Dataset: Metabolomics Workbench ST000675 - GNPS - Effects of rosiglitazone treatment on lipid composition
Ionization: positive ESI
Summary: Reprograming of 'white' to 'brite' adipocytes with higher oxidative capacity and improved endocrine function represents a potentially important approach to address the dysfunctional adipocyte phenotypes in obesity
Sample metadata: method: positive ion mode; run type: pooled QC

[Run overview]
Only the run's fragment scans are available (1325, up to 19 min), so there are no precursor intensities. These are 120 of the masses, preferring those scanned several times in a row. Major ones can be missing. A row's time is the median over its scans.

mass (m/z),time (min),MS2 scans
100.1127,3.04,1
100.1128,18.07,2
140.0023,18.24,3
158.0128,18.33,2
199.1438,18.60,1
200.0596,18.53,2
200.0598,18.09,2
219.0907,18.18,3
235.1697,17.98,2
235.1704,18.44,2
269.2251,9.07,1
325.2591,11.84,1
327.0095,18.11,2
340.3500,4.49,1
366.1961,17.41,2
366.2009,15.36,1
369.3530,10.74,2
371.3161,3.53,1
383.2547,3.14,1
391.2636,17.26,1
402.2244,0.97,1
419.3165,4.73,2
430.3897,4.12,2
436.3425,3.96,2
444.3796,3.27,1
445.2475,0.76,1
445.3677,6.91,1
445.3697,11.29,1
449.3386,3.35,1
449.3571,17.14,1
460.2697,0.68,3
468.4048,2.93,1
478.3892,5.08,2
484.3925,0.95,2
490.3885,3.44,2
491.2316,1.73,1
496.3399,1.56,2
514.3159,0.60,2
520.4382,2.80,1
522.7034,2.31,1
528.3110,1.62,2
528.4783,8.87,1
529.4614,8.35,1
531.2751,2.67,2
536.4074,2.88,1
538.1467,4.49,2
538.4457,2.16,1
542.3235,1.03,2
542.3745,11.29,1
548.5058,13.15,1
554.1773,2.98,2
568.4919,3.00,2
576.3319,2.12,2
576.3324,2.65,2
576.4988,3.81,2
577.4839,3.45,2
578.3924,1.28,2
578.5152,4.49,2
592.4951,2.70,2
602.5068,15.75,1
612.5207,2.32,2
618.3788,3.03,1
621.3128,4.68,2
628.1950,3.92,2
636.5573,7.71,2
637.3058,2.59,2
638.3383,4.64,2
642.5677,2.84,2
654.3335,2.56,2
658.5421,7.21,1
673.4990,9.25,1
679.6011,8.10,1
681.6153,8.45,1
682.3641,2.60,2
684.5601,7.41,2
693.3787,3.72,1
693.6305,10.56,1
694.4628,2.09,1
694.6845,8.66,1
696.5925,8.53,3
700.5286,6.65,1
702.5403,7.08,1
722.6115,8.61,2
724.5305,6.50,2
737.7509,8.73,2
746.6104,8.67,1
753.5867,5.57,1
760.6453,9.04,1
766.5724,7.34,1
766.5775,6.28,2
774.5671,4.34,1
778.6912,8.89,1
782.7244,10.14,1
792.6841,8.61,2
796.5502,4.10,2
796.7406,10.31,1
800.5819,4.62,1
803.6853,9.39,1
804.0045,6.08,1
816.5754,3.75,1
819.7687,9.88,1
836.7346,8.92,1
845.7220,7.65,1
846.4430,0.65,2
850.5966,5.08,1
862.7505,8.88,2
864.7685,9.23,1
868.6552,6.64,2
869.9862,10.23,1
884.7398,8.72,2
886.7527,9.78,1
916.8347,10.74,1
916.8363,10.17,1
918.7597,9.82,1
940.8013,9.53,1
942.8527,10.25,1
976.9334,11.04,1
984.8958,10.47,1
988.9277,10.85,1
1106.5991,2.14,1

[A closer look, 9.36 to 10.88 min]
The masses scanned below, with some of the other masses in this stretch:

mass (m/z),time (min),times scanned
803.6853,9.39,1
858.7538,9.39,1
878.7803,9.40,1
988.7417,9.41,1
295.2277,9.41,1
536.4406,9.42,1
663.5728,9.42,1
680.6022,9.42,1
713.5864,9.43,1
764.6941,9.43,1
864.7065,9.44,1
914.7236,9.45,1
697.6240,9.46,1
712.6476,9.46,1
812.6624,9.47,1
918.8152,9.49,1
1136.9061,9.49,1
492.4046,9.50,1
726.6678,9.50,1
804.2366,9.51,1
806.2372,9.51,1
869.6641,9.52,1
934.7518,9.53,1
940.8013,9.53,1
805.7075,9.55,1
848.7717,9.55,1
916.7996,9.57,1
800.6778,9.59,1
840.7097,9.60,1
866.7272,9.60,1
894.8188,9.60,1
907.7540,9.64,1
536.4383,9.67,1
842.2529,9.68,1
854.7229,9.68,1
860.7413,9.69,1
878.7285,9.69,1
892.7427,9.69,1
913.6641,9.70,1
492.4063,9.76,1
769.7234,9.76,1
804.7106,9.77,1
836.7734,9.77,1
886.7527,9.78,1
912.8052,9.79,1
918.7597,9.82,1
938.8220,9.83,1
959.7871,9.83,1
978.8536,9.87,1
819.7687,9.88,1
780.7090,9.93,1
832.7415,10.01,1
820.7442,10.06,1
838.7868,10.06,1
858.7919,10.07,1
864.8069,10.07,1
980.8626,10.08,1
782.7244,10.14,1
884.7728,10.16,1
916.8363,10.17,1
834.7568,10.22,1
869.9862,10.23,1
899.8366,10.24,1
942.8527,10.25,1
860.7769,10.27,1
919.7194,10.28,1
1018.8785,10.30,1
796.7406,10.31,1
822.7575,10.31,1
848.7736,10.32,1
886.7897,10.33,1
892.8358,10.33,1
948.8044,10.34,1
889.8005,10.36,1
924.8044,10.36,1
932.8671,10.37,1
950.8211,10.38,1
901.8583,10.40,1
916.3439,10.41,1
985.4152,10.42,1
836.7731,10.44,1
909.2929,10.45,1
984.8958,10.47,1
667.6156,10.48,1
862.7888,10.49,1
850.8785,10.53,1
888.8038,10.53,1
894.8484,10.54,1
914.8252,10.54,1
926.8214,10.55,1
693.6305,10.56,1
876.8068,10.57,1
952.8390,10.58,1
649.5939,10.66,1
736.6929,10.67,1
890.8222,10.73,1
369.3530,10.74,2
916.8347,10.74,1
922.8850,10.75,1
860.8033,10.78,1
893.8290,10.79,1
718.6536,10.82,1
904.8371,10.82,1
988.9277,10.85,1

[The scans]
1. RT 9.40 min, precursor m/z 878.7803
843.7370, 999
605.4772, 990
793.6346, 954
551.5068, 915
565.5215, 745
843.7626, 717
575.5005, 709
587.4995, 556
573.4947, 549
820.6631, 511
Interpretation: Ion formula probably C54H104NO7+. A better scan would help confirm this.

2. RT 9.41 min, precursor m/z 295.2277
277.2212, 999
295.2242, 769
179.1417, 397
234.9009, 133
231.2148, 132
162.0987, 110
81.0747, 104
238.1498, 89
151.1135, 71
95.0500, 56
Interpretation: Low-mass fragments fit 151.1135 C10H15O+, 95.0500 C6H7O+.

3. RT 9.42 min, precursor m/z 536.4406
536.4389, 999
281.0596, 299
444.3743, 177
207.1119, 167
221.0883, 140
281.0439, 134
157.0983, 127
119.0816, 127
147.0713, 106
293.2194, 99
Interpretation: Low-mass fragments fit 119.0816 C4H11N2O2+.

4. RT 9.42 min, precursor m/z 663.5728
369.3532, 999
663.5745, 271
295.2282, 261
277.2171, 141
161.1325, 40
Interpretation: Ion C45H75O3+, likely [M+H]+ of C45H74O3; structure open. Likely class: Steroids and steroid derivatives.
Assigned peaks:
663.5745 C45H75O3+ precursor
369.3532 C27H45+
295.2282 C18H31O3+
277.2171 C18H29O2+
161.1325 C12H17+
Ranked candidates for C45H74O3 [M+H]+:
14% CCCCCc1oc(CCCCCCC(=O)OC2CCC3(C)C(=CCC4C3CCC3(C)C(C(C)CCCC(C)C)CCC43)C2)c(C)c1C
86% other

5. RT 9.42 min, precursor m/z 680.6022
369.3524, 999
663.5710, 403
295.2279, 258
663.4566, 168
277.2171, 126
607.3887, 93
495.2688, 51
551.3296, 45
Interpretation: Appears at about the same time as scan 4, and together they fit one molecule, C45H74O3, as [M+H]+ there and [M+NH4]+ here. That would make the ion C45H78NO3+.
Assigned peaks:
663.5710 C45H75O3+
369.3524 C27H45+
295.2279 C18H31O3+
277.2171 C18H29O2+
Ranked candidates for C45H74O3 [M+NH4]+:
14% CCCCCc1oc(CCCCCCC(=O)OC2CCC3(C)C(=CCC4C3CCC3(C)C(C(C)CCCC(C)C)CCC43)C2)c(C)c1C
10% CCCc1oc(CCCCCCCCC(=O)OC2CCC3(C)C(=CCC4C3CCC3(C)C(C(C)CCCC(C)C)CCC43)C2)c(C)c1C
76% other

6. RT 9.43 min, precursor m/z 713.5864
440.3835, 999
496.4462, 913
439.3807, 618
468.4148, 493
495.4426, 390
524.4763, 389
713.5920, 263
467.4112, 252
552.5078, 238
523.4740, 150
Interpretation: Ion formula C47H78NaO3+; adduct and structure open. This ion alone may not settle the call. Some main peaks are unassigned, so the spectrum may be mixed.

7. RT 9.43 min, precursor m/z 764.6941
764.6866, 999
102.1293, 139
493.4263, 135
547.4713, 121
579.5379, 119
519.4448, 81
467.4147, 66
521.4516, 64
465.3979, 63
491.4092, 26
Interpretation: Low-mass fragments fit 102.1293 C6H16N+.

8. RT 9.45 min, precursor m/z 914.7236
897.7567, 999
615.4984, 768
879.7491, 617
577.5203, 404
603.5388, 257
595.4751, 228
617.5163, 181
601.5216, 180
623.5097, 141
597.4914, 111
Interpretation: Ion formula probably C59H96NO6+.
Assigned peaks:
617.5163 C39H69O5+
615.4984 C39H67O5+
603.5388 C39H71O4+
601.5216 C39H69O4+
597.4914 C39H65O4+
595.4751 C39H63O4+
577.5203 C37H69O4+

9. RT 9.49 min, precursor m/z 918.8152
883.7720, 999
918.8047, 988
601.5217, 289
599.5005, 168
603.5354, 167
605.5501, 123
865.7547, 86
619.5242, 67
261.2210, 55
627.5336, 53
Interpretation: Ion formula probably C57H108NO7+.
Assigned peaks:
918.8047 C57H108NO7+ precursor
883.7720 C57H103O6+
605.5501 C39H73O4+
603.5354 C39H71O4+
601.5217 C39H69O4+
261.2210 C18H29O+

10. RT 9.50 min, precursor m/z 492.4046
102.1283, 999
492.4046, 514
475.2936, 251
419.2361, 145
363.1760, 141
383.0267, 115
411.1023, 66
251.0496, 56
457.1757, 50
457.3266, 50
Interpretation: Low-mass fragments fit 102.1283 C6H16N+. Ranked ion formulas (unconfirmed): C30H54NO4+ 0.09.

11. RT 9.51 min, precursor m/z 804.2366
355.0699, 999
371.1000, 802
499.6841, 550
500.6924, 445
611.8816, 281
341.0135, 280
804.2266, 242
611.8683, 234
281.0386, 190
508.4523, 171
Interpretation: Reads as siloxane background ion. A better scan would help confirm this.

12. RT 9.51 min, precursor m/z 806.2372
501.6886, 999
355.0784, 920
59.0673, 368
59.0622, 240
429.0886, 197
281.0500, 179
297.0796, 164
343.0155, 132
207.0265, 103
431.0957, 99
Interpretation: Ion formula probably C33H44NO22+.

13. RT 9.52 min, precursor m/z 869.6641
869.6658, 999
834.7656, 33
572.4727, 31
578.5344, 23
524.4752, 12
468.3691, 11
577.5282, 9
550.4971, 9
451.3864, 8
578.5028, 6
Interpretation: Ion formula C55H90NaO6+; adduct and structure open. This ion alone may not settle the call.

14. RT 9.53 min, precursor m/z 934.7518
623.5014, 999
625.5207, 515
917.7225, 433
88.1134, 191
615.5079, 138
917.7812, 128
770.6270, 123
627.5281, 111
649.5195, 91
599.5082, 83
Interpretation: Ion C59H100NO7+, likely [M+NH4]+ of C59H96O7; structure open. Likely class: Glycerolipids.
Assigned peaks:
917.7225 C59H97O7+
770.6270 C48H84NO6+
649.5195 C43H69O4+
625.5207 C41H69O4+
623.5014 C41H67O4+
599.5082 C39H67O4+

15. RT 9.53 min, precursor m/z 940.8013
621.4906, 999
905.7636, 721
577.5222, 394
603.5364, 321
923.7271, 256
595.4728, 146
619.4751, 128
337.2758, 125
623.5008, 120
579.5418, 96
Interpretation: Ion formula probably C59H106NO7+. A better scan would help confirm this.
Assigned peaks:
905.7636 C59H101O6+
603.5364 C39H71O4+
595.4728 C39H63O4+
577.5222 C37H69O4+
337.2758 C21H37O3+

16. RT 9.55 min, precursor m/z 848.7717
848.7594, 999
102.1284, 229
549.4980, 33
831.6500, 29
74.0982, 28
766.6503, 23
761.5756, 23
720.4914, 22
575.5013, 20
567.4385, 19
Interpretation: Ion formula probably C53H102NO6+. Likely class: Glycerolipids.

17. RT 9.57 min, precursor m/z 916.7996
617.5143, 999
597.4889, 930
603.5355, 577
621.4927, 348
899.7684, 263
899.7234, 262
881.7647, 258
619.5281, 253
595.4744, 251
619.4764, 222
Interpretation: Ion C57H106NO7+, likely [M+NH4]+ of C57H102O7; structure open. Likely class: Glycerolipids.
Assigned peaks:
899.7684 C57H103O7+
881.7647 C57H101O6+
619.5281 C39H71O5+
617.5143 C39H69O5+
603.5355 C39H71O4+

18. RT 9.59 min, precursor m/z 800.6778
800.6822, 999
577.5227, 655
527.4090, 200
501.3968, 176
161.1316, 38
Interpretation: Ion formula probably C50H90NO6+.
Assigned peaks:
800.6822 C50H90NO6+ precursor
577.5227 C37H69O4+
527.4090 C34H55O4+
501.3968 C32H53O4+

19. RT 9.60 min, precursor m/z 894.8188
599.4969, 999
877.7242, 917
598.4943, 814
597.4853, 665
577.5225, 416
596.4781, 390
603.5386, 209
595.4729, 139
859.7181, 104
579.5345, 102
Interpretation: Ion formula probably C55H108NO7+. A better scan would help confirm this.

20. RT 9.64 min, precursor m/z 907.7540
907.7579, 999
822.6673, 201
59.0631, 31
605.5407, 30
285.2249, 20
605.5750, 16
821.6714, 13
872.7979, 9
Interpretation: Ion formula probably C57H99N2O6+. This ion alone may not settle the call.
Assigned peaks:
907.7579 C57H99N2O6+ precursor
822.6673 C52H88NO6+
821.6714 C53H89O6+
605.5407 C41H69N2O+

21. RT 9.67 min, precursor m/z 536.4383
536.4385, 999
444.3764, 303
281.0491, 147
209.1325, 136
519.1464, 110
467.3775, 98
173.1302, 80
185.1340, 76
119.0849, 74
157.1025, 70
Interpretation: Low-mass fragments fit 157.1025 C12H13+.

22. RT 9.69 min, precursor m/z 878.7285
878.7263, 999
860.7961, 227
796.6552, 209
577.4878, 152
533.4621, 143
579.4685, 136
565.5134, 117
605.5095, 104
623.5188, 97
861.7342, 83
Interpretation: Ion formula probably C56H96NO6+. Likely class: Glycerolipids.
Assigned peaks:
878.7263 C56H96NO6+ precursor
796.6552 C51H88O6+•
623.5188 C37H69NO6+•

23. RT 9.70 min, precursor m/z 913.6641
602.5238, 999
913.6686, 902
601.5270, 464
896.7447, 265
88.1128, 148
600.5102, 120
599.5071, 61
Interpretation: Ion formula probably C57H94KO6+.
Assigned peaks:
913.6686 C57H94KO6+ precursor
602.5238 C41H71K+•
600.5102 C39H68O4+•
599.5071 C39H67O4+

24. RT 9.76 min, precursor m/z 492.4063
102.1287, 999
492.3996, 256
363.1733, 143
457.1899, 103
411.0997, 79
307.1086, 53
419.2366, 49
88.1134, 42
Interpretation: Low-mass fragments fit 102.1287 C6H16N+. Ranked ion formulas (unconfirmed): C30H54NO4+ 0.21.

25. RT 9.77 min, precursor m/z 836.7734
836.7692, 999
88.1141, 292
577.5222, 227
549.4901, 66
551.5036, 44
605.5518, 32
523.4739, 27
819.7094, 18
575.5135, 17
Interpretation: Ion formula C52H102NO6+; adduct and structure open. Likely class: Glycerolipids.
Assigned peaks:
836.7692 C52H102NO6+ precursor
605.5518 C39H73O4+
577.5222 C37H69O4+
551.5036 C35H67O4+
549.4901 C35H65O4+
523.4739 C33H63O4+

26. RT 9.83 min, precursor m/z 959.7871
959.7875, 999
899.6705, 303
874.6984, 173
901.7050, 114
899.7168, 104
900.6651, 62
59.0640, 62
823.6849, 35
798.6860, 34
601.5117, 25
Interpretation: Ion formula C61H103N2O6+; adduct and structure open. This ion alone may not settle the call.
Assigned peaks:
959.7875 C61H103N2O6+ precursor
901.7050 C57H93N2O6+
899.7168 C59H95O6+
874.6984 C56H92NO6+
823.6849 C53H91O6+
601.5117 C41H65N2O+

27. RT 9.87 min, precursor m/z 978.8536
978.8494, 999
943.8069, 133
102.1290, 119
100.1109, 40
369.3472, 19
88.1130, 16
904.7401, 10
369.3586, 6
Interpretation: Ion formula probably C63H112NO6+. A better scan would help confirm this.

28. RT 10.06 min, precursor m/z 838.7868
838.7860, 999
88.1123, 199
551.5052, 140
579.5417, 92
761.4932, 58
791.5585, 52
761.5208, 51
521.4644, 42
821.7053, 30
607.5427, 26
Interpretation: Ion formula C52H104NO6+; adduct and structure open. A better scan would help confirm this.

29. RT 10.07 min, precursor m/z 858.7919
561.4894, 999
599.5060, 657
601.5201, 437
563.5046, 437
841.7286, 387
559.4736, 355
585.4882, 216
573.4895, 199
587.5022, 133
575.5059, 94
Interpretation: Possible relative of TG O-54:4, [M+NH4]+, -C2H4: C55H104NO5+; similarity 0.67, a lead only.

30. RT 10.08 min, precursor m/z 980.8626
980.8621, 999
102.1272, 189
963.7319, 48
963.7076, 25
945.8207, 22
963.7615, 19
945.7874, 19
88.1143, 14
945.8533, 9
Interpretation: Ion formula probably C63H114NO6+. A better scan would help confirm this.

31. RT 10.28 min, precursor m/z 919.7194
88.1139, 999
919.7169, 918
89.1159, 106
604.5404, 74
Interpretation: Ion formula C57H100KO6+; adduct and structure open. This ion alone may not settle the call.

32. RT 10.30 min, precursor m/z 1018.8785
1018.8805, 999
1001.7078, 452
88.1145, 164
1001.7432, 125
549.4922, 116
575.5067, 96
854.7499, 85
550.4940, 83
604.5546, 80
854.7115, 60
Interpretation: Ion formula probably C64H117NNaO6+. This ion alone may not settle the call.

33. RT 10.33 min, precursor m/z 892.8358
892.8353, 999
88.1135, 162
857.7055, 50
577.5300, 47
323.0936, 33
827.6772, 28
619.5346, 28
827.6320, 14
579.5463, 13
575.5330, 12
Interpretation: Ion formula C56H110NO6+; adduct and structure open.

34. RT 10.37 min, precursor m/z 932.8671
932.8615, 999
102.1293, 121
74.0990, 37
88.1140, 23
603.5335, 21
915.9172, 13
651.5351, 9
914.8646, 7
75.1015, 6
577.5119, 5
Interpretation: Ion formula probably C59H114NO6+. A better scan would help confirm this.
Assigned peaks:
932.8615 C59H114NO6+ precursor
603.5335 C39H71O4+

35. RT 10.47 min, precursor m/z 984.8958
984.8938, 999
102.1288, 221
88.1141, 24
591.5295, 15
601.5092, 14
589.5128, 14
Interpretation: Ion formula probably C63H118NO6+. Likely class: Glycerolipids.

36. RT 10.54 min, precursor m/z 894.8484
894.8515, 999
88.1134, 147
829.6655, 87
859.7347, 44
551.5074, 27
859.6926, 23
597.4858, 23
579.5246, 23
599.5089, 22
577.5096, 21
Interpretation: Ion formula probably C56H112NO6+.

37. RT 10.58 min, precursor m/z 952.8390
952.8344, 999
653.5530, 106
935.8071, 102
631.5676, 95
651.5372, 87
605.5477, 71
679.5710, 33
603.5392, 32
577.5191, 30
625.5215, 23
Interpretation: [M+NH4]+ of TG 58:6, C61H106O6 (rule-based lipid annotation).
Assigned peaks:
952.8344 C61H110NO6+ precursor
935.8071 C61H107O6+
679.5710 C45H75O4+
653.5530 C43H73O4+
651.5372 C43H71O4+
631.5676 C41H75O4+
625.5215 C41H69O4+
603.5392 C39H71O4+
577.5191 C37H69O4+

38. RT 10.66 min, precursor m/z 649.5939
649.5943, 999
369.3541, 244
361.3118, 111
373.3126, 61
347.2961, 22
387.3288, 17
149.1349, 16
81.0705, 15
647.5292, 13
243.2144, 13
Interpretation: Tentatively the lipid CE 18:2 (C45H76O2, [M+H]+).
Assigned peaks:
649.5943 C45H77O2+ precursor
387.3288 C26H43O2+
373.3126 C25H41O2+
369.3541 C27H45+
361.3118 C24H41O2+
347.2961 C23H39O2+
81.0705 C6H9+

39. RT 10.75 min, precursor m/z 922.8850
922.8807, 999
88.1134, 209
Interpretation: Ion formula probably C58H116NO6+. Likely class: Glycerolipids.

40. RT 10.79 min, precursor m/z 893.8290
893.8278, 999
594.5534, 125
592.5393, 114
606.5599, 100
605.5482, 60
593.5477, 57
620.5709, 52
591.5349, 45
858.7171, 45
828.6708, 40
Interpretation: Ion formula probably C55H109N2O6+. This ion alone may not settle the call.

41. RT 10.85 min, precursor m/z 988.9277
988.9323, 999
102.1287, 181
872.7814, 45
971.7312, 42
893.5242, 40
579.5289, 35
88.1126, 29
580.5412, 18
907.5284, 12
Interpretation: Low-mass fragments fit 102.1287 C6H16N+, 88.1126 C5H14N+.

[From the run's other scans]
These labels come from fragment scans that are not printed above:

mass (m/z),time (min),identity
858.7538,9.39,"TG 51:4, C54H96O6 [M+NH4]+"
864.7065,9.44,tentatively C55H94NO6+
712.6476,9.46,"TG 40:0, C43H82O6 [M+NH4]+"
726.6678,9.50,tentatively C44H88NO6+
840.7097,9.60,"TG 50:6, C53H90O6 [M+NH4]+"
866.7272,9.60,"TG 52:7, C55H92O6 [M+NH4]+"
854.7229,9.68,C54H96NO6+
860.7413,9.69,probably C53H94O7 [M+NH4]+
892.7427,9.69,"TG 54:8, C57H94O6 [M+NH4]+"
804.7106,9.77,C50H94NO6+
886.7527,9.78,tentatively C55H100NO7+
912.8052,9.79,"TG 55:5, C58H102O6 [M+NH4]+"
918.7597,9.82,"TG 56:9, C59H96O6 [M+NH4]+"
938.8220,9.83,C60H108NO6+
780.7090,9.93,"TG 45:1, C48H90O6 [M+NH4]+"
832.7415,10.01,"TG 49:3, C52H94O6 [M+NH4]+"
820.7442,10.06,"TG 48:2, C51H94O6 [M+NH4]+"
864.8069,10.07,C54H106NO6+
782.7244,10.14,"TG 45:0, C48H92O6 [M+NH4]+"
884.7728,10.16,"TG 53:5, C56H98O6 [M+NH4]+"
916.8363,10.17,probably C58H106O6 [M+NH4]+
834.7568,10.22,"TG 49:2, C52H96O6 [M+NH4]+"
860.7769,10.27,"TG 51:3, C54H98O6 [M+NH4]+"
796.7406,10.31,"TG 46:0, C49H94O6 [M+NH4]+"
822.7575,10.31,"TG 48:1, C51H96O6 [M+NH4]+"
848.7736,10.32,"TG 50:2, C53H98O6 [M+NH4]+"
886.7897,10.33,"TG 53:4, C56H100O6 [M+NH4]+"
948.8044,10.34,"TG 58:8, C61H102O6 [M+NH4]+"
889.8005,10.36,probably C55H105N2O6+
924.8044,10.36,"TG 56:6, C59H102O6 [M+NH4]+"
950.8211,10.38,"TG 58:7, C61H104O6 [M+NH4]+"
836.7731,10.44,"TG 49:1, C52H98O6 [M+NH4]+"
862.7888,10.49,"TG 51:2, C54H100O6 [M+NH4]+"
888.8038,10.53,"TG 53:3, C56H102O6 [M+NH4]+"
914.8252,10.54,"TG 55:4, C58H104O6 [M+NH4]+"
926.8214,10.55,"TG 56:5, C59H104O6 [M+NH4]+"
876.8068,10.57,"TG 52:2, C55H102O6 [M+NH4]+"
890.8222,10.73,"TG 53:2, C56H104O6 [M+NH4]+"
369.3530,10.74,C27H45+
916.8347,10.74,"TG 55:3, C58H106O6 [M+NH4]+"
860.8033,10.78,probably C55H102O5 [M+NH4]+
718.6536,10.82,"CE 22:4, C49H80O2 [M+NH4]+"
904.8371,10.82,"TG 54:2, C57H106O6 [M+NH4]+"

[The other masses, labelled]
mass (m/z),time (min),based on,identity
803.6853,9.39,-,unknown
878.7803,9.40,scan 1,tentatively C54H104NO7+
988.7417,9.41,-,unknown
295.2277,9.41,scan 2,unknown
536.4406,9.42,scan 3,unknown
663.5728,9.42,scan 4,probably C45H74O3 [M+H]+
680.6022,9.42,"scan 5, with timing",probably [M+NH4]+ of the molecule that gives 663.5728 (C45H74O3)
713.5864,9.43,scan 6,probably C47H78NaO3+ (the spectrum may be mixed)
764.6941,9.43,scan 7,unknown
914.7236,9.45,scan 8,tentatively C59H96NO6+
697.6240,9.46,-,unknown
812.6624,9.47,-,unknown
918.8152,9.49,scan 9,tentatively C57H108NO7+
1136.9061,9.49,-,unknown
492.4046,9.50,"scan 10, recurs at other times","unknown (perhaps background, or a peak's tail)"
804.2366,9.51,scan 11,probably a siloxane background ion
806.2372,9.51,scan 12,tentatively C33H44NO22+
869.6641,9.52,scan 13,probably C55H90NaO6+
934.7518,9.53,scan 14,probably C59H96O7 [M+NH4]+
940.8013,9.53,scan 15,tentatively C59H106NO7+
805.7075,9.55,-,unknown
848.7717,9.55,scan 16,tentatively C53H102NO6+
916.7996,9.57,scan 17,probably C57H102O7 [M+NH4]+
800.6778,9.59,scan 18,tentatively C50H90NO6+
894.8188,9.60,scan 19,tentatively C55H108NO7+
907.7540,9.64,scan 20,tentatively C57H99N2O6+
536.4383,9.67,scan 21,unknown
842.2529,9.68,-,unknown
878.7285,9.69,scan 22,tentatively C56H96NO6+
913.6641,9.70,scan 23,tentatively C57H94KO6+
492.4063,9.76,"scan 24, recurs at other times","unknown (perhaps background, or a peak's tail)"
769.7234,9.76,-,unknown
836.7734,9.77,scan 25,C52H102NO6+
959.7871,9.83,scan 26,probably C61H103N2O6+
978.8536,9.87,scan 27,tentatively C63H112NO6+
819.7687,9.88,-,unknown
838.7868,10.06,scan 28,probably C52H104NO6+
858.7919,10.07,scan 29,unknown
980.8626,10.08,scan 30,tentatively C63H114NO6+
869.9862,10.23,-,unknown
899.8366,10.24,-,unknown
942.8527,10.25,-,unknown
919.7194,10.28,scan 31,probably C57H100KO6+
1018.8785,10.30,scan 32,tentatively C64H117NNaO6+
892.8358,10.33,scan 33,probably C56H110NO6+
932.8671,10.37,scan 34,tentatively C59H114NO6+
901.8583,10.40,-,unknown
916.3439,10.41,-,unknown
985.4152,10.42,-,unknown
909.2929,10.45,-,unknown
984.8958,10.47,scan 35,tentatively C63H118NO6+
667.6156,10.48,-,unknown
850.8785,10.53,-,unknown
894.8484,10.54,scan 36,tentatively C56H112NO6+
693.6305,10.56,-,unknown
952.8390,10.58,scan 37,"TG 58:6, C61H106O6 [M+NH4]+"
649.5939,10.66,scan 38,"tentatively CE 18:2, C45H76O2 [M+H]+"
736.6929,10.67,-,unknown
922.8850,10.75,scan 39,tentatively C58H116NO6+
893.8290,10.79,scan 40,tentatively C55H109N2O6+
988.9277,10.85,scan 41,unknown

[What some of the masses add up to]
- At 9.42 min, 2 masses probably come from one molecule, C45H74O3: 663.5728 [M+H]+ and 680.6022 [M+NH4]+.